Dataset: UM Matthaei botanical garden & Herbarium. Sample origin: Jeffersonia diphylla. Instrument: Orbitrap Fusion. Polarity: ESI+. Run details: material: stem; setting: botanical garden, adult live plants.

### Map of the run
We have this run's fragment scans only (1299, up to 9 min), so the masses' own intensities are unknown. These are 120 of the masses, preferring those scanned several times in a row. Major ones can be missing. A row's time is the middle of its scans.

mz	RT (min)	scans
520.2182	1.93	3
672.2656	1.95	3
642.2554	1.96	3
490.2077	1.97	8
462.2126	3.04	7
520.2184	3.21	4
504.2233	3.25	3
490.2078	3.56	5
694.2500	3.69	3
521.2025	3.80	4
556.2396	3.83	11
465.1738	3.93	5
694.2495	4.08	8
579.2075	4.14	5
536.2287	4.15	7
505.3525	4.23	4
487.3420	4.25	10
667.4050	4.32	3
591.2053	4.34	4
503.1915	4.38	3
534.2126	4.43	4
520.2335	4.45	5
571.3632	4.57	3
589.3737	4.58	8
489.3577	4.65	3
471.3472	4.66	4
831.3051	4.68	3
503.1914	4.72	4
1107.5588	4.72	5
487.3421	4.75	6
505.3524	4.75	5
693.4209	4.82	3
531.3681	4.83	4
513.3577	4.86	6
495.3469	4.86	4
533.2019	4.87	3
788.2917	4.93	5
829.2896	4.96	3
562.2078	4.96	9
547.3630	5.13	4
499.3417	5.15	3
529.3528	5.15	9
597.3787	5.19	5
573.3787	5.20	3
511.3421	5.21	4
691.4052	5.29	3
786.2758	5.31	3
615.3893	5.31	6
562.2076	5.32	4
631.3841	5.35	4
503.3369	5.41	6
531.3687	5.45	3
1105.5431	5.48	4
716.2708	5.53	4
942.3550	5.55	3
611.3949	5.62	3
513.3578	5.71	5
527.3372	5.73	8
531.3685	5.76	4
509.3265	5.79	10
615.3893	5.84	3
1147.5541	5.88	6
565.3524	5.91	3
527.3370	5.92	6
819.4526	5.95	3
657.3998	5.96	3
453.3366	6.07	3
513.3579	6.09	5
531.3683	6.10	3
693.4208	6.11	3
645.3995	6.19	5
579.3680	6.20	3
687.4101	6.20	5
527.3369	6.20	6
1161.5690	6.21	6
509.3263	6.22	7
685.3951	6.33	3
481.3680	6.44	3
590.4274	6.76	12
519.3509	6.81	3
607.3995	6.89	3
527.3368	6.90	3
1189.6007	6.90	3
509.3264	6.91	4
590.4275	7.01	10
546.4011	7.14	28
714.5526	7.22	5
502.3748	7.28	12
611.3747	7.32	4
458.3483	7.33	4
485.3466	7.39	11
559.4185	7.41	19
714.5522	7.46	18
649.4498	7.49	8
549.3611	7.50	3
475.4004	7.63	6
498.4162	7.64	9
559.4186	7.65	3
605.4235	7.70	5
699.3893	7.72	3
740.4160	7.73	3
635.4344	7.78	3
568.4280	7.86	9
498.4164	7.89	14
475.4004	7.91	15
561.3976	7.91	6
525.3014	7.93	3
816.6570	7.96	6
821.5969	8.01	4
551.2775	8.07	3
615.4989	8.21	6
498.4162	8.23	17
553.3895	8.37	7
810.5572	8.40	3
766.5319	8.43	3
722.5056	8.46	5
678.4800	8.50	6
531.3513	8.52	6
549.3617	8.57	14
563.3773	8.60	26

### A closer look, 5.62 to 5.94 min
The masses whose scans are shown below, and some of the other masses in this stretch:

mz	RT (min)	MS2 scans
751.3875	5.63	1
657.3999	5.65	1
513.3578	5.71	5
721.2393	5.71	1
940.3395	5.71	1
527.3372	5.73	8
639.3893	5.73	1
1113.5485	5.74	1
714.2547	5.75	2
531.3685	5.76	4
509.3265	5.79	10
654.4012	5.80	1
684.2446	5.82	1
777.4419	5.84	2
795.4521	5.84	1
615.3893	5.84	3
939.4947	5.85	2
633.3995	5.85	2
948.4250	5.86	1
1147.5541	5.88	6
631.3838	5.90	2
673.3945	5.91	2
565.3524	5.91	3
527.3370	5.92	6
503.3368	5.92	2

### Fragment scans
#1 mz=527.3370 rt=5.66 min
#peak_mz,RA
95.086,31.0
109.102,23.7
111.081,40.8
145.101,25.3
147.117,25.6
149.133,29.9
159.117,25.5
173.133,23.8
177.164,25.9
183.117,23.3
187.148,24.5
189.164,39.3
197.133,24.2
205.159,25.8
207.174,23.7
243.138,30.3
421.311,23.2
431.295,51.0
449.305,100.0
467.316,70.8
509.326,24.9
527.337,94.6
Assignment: Composition C32H47O6+; not identified further. Confidence 0.99.
Assigned peaks:
  m/z 527.337 C32H47O6+ (precursor)
  m/z 509.326 C32H45O5+
  m/z 467.316 C30H43O4+
  m/z 449.305 C30H41O3+
  m/z 431.295 C30H39O2+
  m/z 421.311 C29H41O2+
  m/z 243.138 C16H19O2+
  m/z 207.174 C14H23O+
  m/z 205.159 C14H21O+
  m/z 197.133 C15H17+
  m/z 187.148 C14H19+
  m/z 183.117 C14H15+
  m/z 177.164 C13H21+
  m/z 147.117 C11H15+
  m/z 145.101 C11H13+
  m/z 111.081 C7H11O+
  m/z 109.102 C8H13+
  m/z 95.086 C7H11+

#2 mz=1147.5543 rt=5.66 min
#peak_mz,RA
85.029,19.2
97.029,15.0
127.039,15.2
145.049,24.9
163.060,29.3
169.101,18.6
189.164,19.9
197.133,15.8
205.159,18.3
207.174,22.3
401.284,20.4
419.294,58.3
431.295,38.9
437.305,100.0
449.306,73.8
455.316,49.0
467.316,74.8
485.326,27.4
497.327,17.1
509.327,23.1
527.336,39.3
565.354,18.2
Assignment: Composition C55H87O25+; not identified further. Confidence 0.99.
Assigned peaks:
  m/z 509.327 C32H45O5+
  m/z 497.327 C31H45O5+
  m/z 485.326 C30H45O5+
  m/z 467.316 C30H43O4+
  m/z 455.316 C29H43O4+
  m/z 449.306 C30H41O3+
  m/z 437.305 C29H41O3+
  m/z 431.295 C30H39O2+
  m/z 419.294 C29H39O2+
  m/z 401.284 C29H37O+
  m/z 207.174 C14H23O+
  m/z 205.159 C14H21O+
  m/z 197.133 C15H17+
  m/z 169.101 C13H13+
  m/z 163.060 C6H11O5+
  m/z 145.049 C6H9O4+
  m/z 127.039 C6H7O3+
  m/z 97.029 C5H5O2+
  m/z 85.029 C4H5O2+

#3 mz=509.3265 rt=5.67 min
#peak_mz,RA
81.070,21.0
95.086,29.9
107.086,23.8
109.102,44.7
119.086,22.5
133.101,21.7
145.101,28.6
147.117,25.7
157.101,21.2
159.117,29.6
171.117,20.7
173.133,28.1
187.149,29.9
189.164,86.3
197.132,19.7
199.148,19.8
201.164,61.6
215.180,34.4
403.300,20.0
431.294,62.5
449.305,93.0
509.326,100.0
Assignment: Tentative composition C32H45O5+. Confidence 0.82.
Assigned peaks:
  m/z 509.326 C32H45O5+ (precursor)
  m/z 449.305 C30H41O3+
  m/z 431.294 C30H39O2+
  m/z 403.300 C29H39O+
  m/z 215.180 C16H23+
  m/z 201.164 C15H21+
  m/z 199.148 C15H19+
  m/z 197.132 C15H17+
  m/z 187.149 C14H19+
  m/z 171.117 C13H15+
  m/z 157.101 C12H13+
  m/z 147.117 C11H15+
  m/z 145.101 C11H13+
  m/z 133.101 C10H13+
  m/z 119.086 C9H11+
  m/z 109.102 C8H13+
  m/z 107.086 C8H11+
  m/z 95.086 C7H11+
  m/z 81.070 C6H9+

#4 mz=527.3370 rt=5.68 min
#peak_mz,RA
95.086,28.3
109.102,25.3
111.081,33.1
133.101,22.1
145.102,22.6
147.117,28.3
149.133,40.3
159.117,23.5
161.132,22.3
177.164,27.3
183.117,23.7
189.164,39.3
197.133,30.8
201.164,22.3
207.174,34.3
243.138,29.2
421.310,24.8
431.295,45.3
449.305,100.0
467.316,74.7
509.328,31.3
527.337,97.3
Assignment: Composition C32H47O6+; not identified further. Confidence 0.99.
Assigned peaks:
  m/z 527.337 C32H47O6+ (precursor)
  m/z 509.328 C32H45O5+
  m/z 467.316 C30H43O4+
  m/z 449.305 C30H41O3+
  m/z 431.295 C30H39O2+
  m/z 421.310 C29H41O2+
  m/z 243.138 C16H19O2+
  m/z 207.174 C14H23O+
  m/z 201.164 C15H21+
  m/z 197.133 C15H17+
  m/z 183.117 C14H15+
  m/z 177.164 C13H21+
  m/z 161.132 C12H17+
  m/z 147.117 C11H15+
  m/z 145.102 C11H13+
  m/z 133.101 C10H13+
  m/z 111.081 C7H11O+
  m/z 109.102 C8H13+
  m/z 95.086 C7H11+

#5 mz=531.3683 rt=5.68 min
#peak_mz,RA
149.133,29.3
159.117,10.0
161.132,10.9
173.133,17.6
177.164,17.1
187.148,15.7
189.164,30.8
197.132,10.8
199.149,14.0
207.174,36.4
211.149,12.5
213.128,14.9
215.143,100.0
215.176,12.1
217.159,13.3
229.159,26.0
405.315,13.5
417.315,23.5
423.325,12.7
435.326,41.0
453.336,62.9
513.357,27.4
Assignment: Composition C32H51O6+; not identified further. Confidence 1.00.
Assigned peaks:
  m/z 513.357 C32H49O5+
  m/z 453.336 C30H45O3+
  m/z 435.326 C30H43O2+
  m/z 423.325 C29H43O2+
  m/z 417.315 C30H41O+
  m/z 405.315 C29H41O+
  m/z 229.159 C16H21O+
  m/z 217.159 C15H21O+
  m/z 215.143 C15H19O+
  m/z 213.128 C15H17O+
  m/z 211.149 C16H19+
  m/z 207.174 C14H23O+
  m/z 199.149 C15H19+
  m/z 197.132 C15H17+
  m/z 187.148 C14H19+
  m/z 177.164 C13H21+
  m/z 161.132 C12H17+

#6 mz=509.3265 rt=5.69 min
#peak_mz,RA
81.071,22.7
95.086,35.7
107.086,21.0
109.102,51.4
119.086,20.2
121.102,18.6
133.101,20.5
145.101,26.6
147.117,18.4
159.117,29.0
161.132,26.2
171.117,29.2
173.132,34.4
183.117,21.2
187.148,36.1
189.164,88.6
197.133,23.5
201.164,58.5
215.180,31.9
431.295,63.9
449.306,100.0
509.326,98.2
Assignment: Tentative composition C32H45O5+. Confidence 0.82.
Assigned peaks:
  m/z 509.326 C32H45O5+ (precursor)
  m/z 449.306 C30H41O3+
  m/z 431.295 C30H39O2+
  m/z 215.180 C16H23+
  m/z 201.164 C15H21+
  m/z 197.133 C15H17+
  m/z 187.148 C14H19+
  m/z 183.117 C14H15+
  m/z 171.117 C13H15+
  m/z 161.132 C12H17+
  m/z 147.117 C11H15+
  m/z 145.101 C11H13+
  m/z 133.101 C10H13+
  m/z 121.102 C9H13+
  m/z 119.086 C9H11+
  m/z 109.102 C8H13+
  m/z 107.086 C8H11+
  m/z 95.086 C7H11+
  m/z 81.071 C6H9+

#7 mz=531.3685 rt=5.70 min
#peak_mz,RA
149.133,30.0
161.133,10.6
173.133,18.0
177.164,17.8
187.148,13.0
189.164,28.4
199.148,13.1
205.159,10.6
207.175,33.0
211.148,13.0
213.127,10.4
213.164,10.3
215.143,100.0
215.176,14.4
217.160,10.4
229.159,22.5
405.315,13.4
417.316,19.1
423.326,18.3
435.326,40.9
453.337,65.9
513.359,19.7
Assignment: Composition C32H51O6+; not identified further. Confidence 1.00.
Assigned peaks:
  m/z 513.359 C32H49O5+
  m/z 453.337 C30H45O3+
  m/z 435.326 C30H43O2+
  m/z 423.326 C29H43O2+
  m/z 417.316 C30H41O+
  m/z 405.315 C29H41O+
  m/z 229.159 C16H21O+
  m/z 215.143 C15H19O+
  m/z 213.164 C16H21+
  m/z 213.127 C15H17O+
  m/z 211.148 C16H19+
  m/z 207.175 C14H23O+
  m/z 205.159 C14H21O+
  m/z 199.148 C15H19+
  m/z 187.148 C14H19+
  m/z 177.164 C13H21+
  m/z 161.133 C12H17+

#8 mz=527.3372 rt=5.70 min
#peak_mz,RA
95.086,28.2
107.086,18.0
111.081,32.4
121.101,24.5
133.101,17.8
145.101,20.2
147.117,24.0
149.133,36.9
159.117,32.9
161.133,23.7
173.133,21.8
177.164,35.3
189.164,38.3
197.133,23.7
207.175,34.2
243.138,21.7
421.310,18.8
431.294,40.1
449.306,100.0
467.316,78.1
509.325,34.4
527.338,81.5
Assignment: Composition C32H47O6+; not identified further. Confidence 0.99.
Assigned peaks:
  m/z 527.338 C32H47O6+ (precursor)
  m/z 509.325 C32H45O5+
  m/z 467.316 C30H43O4+
  m/z 449.306 C30H41O3+
  m/z 431.294 C30H39O2+
  m/z 421.310 C29H41O2+
  m/z 243.138 C16H19O2+
  m/z 207.175 C14H23O+
  m/z 197.133 C15H17+
  m/z 177.164 C13H21+
  m/z 161.133 C12H17+
  m/z 147.117 C11H15+
  m/z 145.101 C11H13+
  m/z 133.101 C10H13+
  m/z 121.101 C9H13+
  m/z 111.081 C7H11O+
  m/z 107.086 C8H11+
  m/z 95.086 C7H11+

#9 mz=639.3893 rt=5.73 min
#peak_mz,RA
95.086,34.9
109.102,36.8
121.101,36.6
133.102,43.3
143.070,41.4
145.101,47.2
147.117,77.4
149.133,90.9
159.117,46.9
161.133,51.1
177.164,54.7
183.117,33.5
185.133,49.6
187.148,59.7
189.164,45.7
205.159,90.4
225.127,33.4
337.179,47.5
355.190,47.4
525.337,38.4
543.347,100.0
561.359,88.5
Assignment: Tentative composition C38H55O8+. Confidence 0.74.
Assigned peaks:
  m/z 561.359 C36H49O5+
  m/z 543.347 C36H47O4+
  m/z 525.337 C36H45O3+
  m/z 355.190 C22H27O4+
  m/z 337.179 C22H25O3+
  m/z 225.127 C16H17O+
  m/z 205.159 C14H21O+
  m/z 187.148 C14H19+
  m/z 185.133 C14H17+
  m/z 183.117 C14H15+
  m/z 177.164 C13H21+
  m/z 161.133 C12H17+
  m/z 147.117 C11H15+
  m/z 145.101 C11H13+
  m/z 143.070 C7H11O3+
  m/z 133.102 C10H13+
  m/z 121.101 C9H13+
  m/z 109.102 C8H13+
  m/z 95.086 C7H11+

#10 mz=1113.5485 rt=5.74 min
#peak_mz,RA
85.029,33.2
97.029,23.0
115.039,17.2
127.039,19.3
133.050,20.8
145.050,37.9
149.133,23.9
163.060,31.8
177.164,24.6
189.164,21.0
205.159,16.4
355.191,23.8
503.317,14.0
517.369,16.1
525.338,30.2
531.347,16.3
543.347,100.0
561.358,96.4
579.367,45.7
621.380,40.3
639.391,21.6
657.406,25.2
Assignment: Composition C53H86NaO23+; not identified further. This ion alone may not settle the call. Confidence 0.94.
Assigned peaks:
  m/z 657.406 C31H61O14+
  m/z 517.369 C35H49O3+
  m/z 355.191 C22H27O4+
  m/z 205.159 C14H21O+
  m/z 177.164 C13H21+
  m/z 163.060 C6H11O5+
  m/z 145.050 C6H9O4+
  m/z 133.050 C5H9O4+
  m/z 127.039 C6H7O3+
  m/z 115.039 C5H7O3+
  m/z 97.029 C5H5O2+
  m/z 85.029 C4H5O2+

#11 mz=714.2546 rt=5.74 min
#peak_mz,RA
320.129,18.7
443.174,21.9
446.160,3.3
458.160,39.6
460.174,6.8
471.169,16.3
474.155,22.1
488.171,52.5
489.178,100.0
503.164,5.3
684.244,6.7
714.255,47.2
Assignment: Ranked ion formulas (unconfirmed): C39H40NO12+ 0.40.

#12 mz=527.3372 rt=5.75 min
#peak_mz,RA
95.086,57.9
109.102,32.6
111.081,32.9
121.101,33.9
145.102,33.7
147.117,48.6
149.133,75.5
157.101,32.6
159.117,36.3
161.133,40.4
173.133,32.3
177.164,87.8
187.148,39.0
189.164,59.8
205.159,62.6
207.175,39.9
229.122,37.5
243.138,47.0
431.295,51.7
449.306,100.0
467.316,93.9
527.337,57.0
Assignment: Composition C32H47O6+; not identified further. Confidence 0.99.
Assigned peaks:
  m/z 527.337 C32H47O6+ (precursor)
  m/z 467.316 C30H43O4+
  m/z 449.306 C30H41O3+
  m/z 431.295 C30H39O2+
  m/z 243.138 C16H19O2+
  m/z 229.122 C15H17O2+
  m/z 207.175 C14H23O+
  m/z 205.159 C14H21O+
  m/z 187.148 C14H19+
  m/z 177.164 C13H21+
  m/z 161.133 C12H17+
  m/z 157.101 C12H13+
  m/z 147.117 C11H15+
  m/z 145.102 C11H13+
  m/z 121.101 C9H13+
  m/z 111.081 C7H11O+
  m/z 109.102 C8H13+
  m/z 95.086 C7H11+

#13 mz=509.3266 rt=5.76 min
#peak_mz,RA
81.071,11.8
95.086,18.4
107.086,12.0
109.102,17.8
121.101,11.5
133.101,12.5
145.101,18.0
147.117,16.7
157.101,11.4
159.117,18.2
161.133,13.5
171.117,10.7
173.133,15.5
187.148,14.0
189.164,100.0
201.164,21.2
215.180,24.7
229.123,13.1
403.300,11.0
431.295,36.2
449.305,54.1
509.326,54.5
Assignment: Tentative composition C32H45O5+. Confidence 0.82.
Assigned peaks:
  m/z 509.326 C32H45O5+ (precursor)
  m/z 449.305 C30H41O3+
  m/z 431.295 C30H39O2+
  m/z 403.300 C29H39O+
  m/z 229.123 C15H17O2+
  m/z 215.180 C16H23+
  m/z 201.164 C15H21+
  m/z 187.148 C14H19+
  m/z 171.117 C13H15+
  m/z 161.133 C12H17+
  m/z 157.101 C12H13+
  m/z 147.117 C11H15+
  m/z 145.101 C11H13+
  m/z 133.101 C10H13+
  m/z 121.101 C9H13+
  m/z 109.102 C8H13+
  m/z 107.086 C8H11+
  m/z 95.086 C7H11+
  m/z 81.071 C6H9+

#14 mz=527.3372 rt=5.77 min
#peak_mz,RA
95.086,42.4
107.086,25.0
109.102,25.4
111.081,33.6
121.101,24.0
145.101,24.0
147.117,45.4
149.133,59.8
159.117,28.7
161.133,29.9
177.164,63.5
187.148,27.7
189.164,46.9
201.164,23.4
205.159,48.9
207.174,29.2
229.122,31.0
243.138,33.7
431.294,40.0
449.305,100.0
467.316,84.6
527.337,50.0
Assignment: Composition C32H47O6+; not identified further. Confidence 0.99.
Assigned peaks:
  m/z 527.337 C32H47O6+ (precursor)
  m/z 467.316 C30H43O4+
  m/z 449.305 C30H41O3+
  m/z 431.294 C30H39O2+
  m/z 243.138 C16H19O2+
  m/z 229.122 C15H17O2+
  m/z 207.174 C14H23O+
  m/z 205.159 C14H21O+
  m/z 201.164 C15H21+
  m/z 187.148 C14H19+
  m/z 177.164 C13H21+
  m/z 161.133 C12H17+
  m/z 147.117 C11H15+
  m/z 145.101 C11H13+
  m/z 121.101 C9H13+
  m/z 111.081 C7H11O+
  m/z 109.102 C8H13+
  m/z 107.086 C8H11+
  m/z 95.086 C7H11+

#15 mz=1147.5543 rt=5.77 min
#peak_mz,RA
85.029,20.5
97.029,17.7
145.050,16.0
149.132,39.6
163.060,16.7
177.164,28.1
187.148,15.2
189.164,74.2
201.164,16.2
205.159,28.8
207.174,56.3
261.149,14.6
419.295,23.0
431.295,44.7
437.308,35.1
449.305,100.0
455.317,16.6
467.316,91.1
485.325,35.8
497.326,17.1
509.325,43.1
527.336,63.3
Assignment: Composition C55H87O25+; not identified further. Confidence 0.99.
Assigned peaks:
  m/z 509.325 C32H45O5+
  m/z 497.326 C31H45O5+
  m/z 485.325 C30H45O5+
  m/z 467.316 C30H43O4+
  m/z 455.317 C29H43O4+
  m/z 449.305 C30H41O3+
  m/z 431.295 C30H39O2+
  m/z 419.295 C29H39O2+
  m/z 261.149 C16H21O3+
  m/z 207.174 C14H23O+
  m/z 205.159 C14H21O+
  m/z 201.164 C15H21+
  m/z 187.148 C14H19+
  m/z 177.164 C13H21+
  m/z 163.060 C6H11O5+
  m/z 145.050 C6H9O4+
  m/z 97.029 C5H5O2+
  m/z 85.029 C4H5O2+

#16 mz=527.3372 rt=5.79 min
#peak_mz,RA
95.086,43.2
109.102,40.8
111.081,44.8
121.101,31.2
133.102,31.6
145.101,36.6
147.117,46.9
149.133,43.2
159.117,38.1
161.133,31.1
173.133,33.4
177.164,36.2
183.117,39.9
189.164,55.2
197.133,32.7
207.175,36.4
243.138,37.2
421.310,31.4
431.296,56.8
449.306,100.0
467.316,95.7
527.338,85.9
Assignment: Composition C32H47O6+; not identified further. Confidence 0.99.
Assigned peaks:
  m/z 527.338 C32H47O6+ (precursor)
  m/z 467.316 C30H43O4+
  m/z 449.306 C30H41O3+
  m/z 431.296 C30H39O2+
  m/z 421.310 C29H41O2+
  m/z 243.138 C16H19O2+
  m/z 207.175 C14H23O+
  m/z 197.133 C15H17+
  m/z 183.117 C14H15+
  m/z 177.164 C13H21+
  m/z 161.133 C12H17+
  m/z 147.117 C11H15+
  m/z 145.101 C11H13+
  m/z 133.102 C10H13+
  m/z 121.101 C9H13+
  m/z 111.081 C7H11O+
  m/z 109.102 C8H13+
  m/z 95.086 C7H11+

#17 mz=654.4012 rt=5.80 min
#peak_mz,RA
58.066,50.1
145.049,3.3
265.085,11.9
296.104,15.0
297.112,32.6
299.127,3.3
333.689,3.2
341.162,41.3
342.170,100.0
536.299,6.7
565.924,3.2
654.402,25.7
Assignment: Tentative composition C38H56NO8+. This ion alone may not settle the call. Confidence 0.57.
Assigned peaks:
  m/z 654.402 C38H56NO8+ (precursor)
  m/z 536.299 C32H42NO6+
  m/z 342.170 C20H24NO4+
  m/z 341.162 C20H23NO4+•
  m/z 297.112 C18H17O4+
  m/z 296.104 C18H16O4+•
  m/z 265.085 C17H13O3+
  m/z 58.066 C3H8N+

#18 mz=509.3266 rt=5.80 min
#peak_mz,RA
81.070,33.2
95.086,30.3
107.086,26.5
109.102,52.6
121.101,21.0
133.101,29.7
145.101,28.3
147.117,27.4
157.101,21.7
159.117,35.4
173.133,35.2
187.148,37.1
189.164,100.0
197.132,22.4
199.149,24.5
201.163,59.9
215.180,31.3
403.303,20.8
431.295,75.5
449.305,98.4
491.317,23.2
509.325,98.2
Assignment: Tentative composition C32H45O5+. Confidence 0.82.
Assigned peaks:
  m/z 509.325 C32H45O5+ (precursor)
  m/z 491.317 C32H43O4+
  m/z 449.305 C30H41O3+
  m/z 431.295 C30H39O2+
  m/z 215.180 C16H23+
  m/z 201.163 C15H21+
  m/z 199.149 C15H19+
  m/z 197.132 C15H17+
  m/z 187.148 C14H19+
  m/z 157.101 C12H13+
  m/z 147.117 C11H15+
  m/z 145.101 C11H13+
  m/z 133.101 C10H13+
  m/z 121.101 C9H13+
  m/z 109.102 C8H13+
  m/z 107.086 C8H11+
  m/z 95.086 C7H11+
  m/z 81.070 C6H9+

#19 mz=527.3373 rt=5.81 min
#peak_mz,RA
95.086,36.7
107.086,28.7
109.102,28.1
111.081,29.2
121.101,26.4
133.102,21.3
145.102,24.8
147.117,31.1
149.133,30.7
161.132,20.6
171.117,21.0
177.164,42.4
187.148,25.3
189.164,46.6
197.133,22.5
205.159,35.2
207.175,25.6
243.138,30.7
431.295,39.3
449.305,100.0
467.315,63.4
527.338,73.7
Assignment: Composition C32H47O6+; not identified further. Confidence 0.99.
Assigned peaks:
  m/z 527.338 C32H47O6+ (precursor)
  m/z 467.315 C30H43O4+
  m/z 449.305 C30H41O3+
  m/z 431.295 C30H39O2+
  m/z 243.138 C16H19O2+
  m/z 207.175 C14H23O+
  m/z 205.159 C14H21O+
  m/z 197.133 C15H17+
  m/z 187.148 C14H19+
  m/z 177.164 C13H21+
  m/z 171.117 C13H15+
  m/z 161.132 C12H17+
  m/z 147.117 C11H15+
  m/z 145.102 C11H13+
  m/z 133.102 C10H13+
  m/z 121.101 C9H13+
  m/z 111.081 C7H11O+
  m/z 109.102 C8H13+
  m/z 107.086 C8H11+
  m/z 95.086 C7H11+

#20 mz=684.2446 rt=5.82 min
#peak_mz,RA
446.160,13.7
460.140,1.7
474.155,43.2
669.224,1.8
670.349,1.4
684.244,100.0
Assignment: Tentative composition C31H40NO16+. The selected precursor is its M+2 isotope peak. Confidence 0.51.

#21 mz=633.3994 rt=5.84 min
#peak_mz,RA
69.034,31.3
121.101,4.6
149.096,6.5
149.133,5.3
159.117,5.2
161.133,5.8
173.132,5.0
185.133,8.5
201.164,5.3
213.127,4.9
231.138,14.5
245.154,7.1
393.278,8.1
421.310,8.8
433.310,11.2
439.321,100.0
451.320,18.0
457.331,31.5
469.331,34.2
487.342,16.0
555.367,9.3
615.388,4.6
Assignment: Composition C36H57O9+; not identified further. Confidence 1.00.
Assigned peaks:
  m/z 615.388 C36H55O8+
  m/z 555.367 C34H51O6+
  m/z 487.342 C30H47O5+
  m/z 469.331 C30H45O4+
  m/z 457.331 C29H45O4+
  m/z 451.320 C30H43O3+
  m/z 439.321 C29H43O3+
  m/z 421.310 C29H41O2+
  m/z 393.278 C27H37O2+
  m/z 245.154 C16H21O2+
  m/z 231.138 C15H19O2+
  m/z 213.127 C15H17O+
  m/z 201.164 C15H21+
  m/z 185.133 C14H17+
  m/z 161.133 C12H17+
  m/z 149.096 C10H13O+
  m/z 121.101 C9H13+
  m/z 69.034 C4H5O+

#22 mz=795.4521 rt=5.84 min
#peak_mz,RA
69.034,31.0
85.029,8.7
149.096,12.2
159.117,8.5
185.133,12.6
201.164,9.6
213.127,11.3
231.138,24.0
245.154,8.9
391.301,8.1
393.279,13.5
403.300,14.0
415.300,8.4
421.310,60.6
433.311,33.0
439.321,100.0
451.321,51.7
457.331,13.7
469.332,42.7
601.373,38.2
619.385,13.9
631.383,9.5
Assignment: C42H67O14+; most likely C42H66O14 as [M+H]+. No structure assigned. Confidence 0.83.
Assigned peaks:
  m/z 631.383 C36H55O9+
  m/z 619.385 C35H55O9+
  m/z 601.373 C35H53O8+
  m/z 469.332 C30H45O4+
  m/z 457.331 C29H45O4+
  m/z 451.321 C30H43O3+
  m/z 439.321 C29H43O3+
  m/z 433.311 C30H41O2+
  m/z 421.310 C29H41O2+
  m/z 415.300 C30H39O+
  m/z 403.300 C29H39O+
  m/z 393.279 C27H37O2+
  m/z 391.301 C28H39O+
  m/z 245.154 C16H21O2+
  m/z 231.138 C15H19O2+
  m/z 213.127 C15H17O+
  m/z 201.164 C15H21+
  m/z 185.133 C14H17+
  m/z 149.096 C10H13O+
  m/z 85.029 C4H5O2+
  m/z 69.034 C4H5O+

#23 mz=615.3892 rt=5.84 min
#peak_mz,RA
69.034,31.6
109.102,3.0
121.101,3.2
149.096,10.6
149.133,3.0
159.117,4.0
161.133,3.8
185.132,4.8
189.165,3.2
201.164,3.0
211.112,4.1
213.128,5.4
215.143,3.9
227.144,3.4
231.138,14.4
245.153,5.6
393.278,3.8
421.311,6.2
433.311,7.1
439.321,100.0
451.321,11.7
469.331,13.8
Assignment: Composition C36H55O8+; not identified further. Confidence 0.98.
Assigned peaks:
  m/z 469.331 C30H45O4+
  m/z 451.321 C30H43O3+
  m/z 439.321 C29H43O3+
  m/z 433.311 C30H41O2+
  m/z 421.311 C29H41O2+
  m/z 245.153 C16H21O2+
  m/z 231.138 C15H19O2+
  m/z 213.128 C15H17O+
  m/z 211.112 C15H15O+
  m/z 185.132 C14H17+
  m/z 149.096 C10H13O+
  m/z 69.034 C4H5O+

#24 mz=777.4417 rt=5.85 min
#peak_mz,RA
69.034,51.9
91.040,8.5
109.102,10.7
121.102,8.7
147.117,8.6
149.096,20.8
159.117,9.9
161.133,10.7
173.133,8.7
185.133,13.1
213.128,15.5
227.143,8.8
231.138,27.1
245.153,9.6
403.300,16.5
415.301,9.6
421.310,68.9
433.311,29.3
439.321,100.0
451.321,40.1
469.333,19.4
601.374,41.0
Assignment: Elutes with scan 22, and the two masses fit one molecule, C42H66O14, as [M+H]+ there and [M+H-H2O]+ here. So this ion is probably C42H65O13+.
Assigned peaks:
  m/z 601.374 C35H53O8+
  m/z 469.333 C30H45O4+
  m/z 451.321 C30H43O3+
  m/z 439.321 C29H43O3+
  m/z 433.311 C30H41O2+
  m/z 421.310 C29H41O2+
  m/z 415.301 C30H39O+
  m/z 403.300 C29H39O+
  m/z 245.153 C16H21O2+
  m/z 231.138 C15H19O2+
  m/z 227.143 C16H19O+
  m/z 213.128 C15H17O+
  m/z 185.133 C14H17+
  m/z 161.133 C12H17+
  m/z 149.096 C10H13O+
  m/z 147.117 C11H15+
  m/z 121.102 C9H13+
  m/z 109.102 C8H13+
  m/z 91.040 C3H7O3+
  m/z 69.034 C4H5O+

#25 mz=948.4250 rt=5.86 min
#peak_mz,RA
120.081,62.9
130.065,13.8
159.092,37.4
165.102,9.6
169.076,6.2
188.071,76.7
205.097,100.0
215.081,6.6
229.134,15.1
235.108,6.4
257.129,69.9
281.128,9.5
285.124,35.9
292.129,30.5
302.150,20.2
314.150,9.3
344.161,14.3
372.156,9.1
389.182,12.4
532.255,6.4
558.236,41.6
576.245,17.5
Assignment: C49H58N9O11+; most likely C49H57N9O11 as [M+H]+. No structure assigned. Confidence 0.84.
Assigned peaks:
  m/z 314.150 C17H20N3O3+
  m/z 302.150 C16H20N3O3+
  m/z 285.124 C16H17N2O3+
  m/z 257.129 C15H17N2O2+
  m/z 235.108 C12H15N2O3+
  m/z 229.134 C14H17N2O+
  m/z 215.081 C12H11N2O2+
  m/z 205.097 C11H13N2O2+
  m/z 188.071 C11H10NO2+
  m/z 169.076 C11H9N2+
  m/z 165.102 C9H13N2O+
  m/z 159.092 C10H11N2+
  m/z 130.065 C9H8N+
  m/z 120.081 C8H10N+

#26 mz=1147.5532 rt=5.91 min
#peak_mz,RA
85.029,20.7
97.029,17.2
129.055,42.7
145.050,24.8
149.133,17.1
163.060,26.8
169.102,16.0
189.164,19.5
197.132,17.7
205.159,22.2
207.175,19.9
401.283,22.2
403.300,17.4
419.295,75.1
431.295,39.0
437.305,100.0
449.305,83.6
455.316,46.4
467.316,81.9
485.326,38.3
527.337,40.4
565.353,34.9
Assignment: Composition C55H87O25+; not identified further. Confidence 0.99.
Assigned peaks:
  m/z 485.326 C30H45O5+
  m/z 467.316 C30H43O4+
  m/z 455.316 C29H43O4+
  m/z 449.305 C30H41O3+
  m/z 437.305 C29H41O3+
  m/z 431.295 C30H39O2+
  m/z 419.295 C29H39O2+
  m/z 403.300 C29H39O+
  m/z 401.283 C29H37O+
  m/z 207.175 C14H23O+
  m/z 205.159 C14H21O+
  m/z 197.132 C15H17+
  m/z 169.102 C13H13+
  m/z 163.060 C6H11O5+
  m/z 145.050 C6H9O4+
  m/z 129.055 C6H9O3+
  m/z 97.029 C5H5O2+
  m/z 85.029 C4H5O2+

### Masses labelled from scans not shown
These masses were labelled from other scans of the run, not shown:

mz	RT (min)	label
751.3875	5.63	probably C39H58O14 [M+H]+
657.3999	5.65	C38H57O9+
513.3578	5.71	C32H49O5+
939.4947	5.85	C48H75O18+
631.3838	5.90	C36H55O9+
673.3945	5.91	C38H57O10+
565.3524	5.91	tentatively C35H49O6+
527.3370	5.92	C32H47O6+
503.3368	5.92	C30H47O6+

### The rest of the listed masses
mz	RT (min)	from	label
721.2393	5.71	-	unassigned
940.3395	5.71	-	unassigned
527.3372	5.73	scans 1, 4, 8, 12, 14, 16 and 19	C32H47O6+
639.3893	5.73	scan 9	tentatively C38H55O8+
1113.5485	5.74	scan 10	probably C53H86NaO23+
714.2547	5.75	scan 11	unassigned
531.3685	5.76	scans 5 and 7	C32H51O6+
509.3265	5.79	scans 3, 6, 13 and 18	tentatively C32H45O5+
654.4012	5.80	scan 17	tentatively C38H56NO8+
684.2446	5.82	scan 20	perhaps an isotope peak of C31H40NO16+
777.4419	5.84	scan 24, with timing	probably [M+H-H2O]+ of the molecule that gives 795.4521 (C42H66O14)
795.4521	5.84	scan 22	probably C42H66O14 [M+H]+
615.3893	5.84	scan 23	C36H55O8+
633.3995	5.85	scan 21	C36H57O9+
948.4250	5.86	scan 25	probably C49H57N9O11 [M+H]+
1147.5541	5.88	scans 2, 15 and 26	C55H87O25+

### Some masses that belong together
- At 5.84 min, 2 masses probably come from one molecule, C42H66O14: 795.4521 [M+H]+ and 777.4419 [M+H-H2O]+.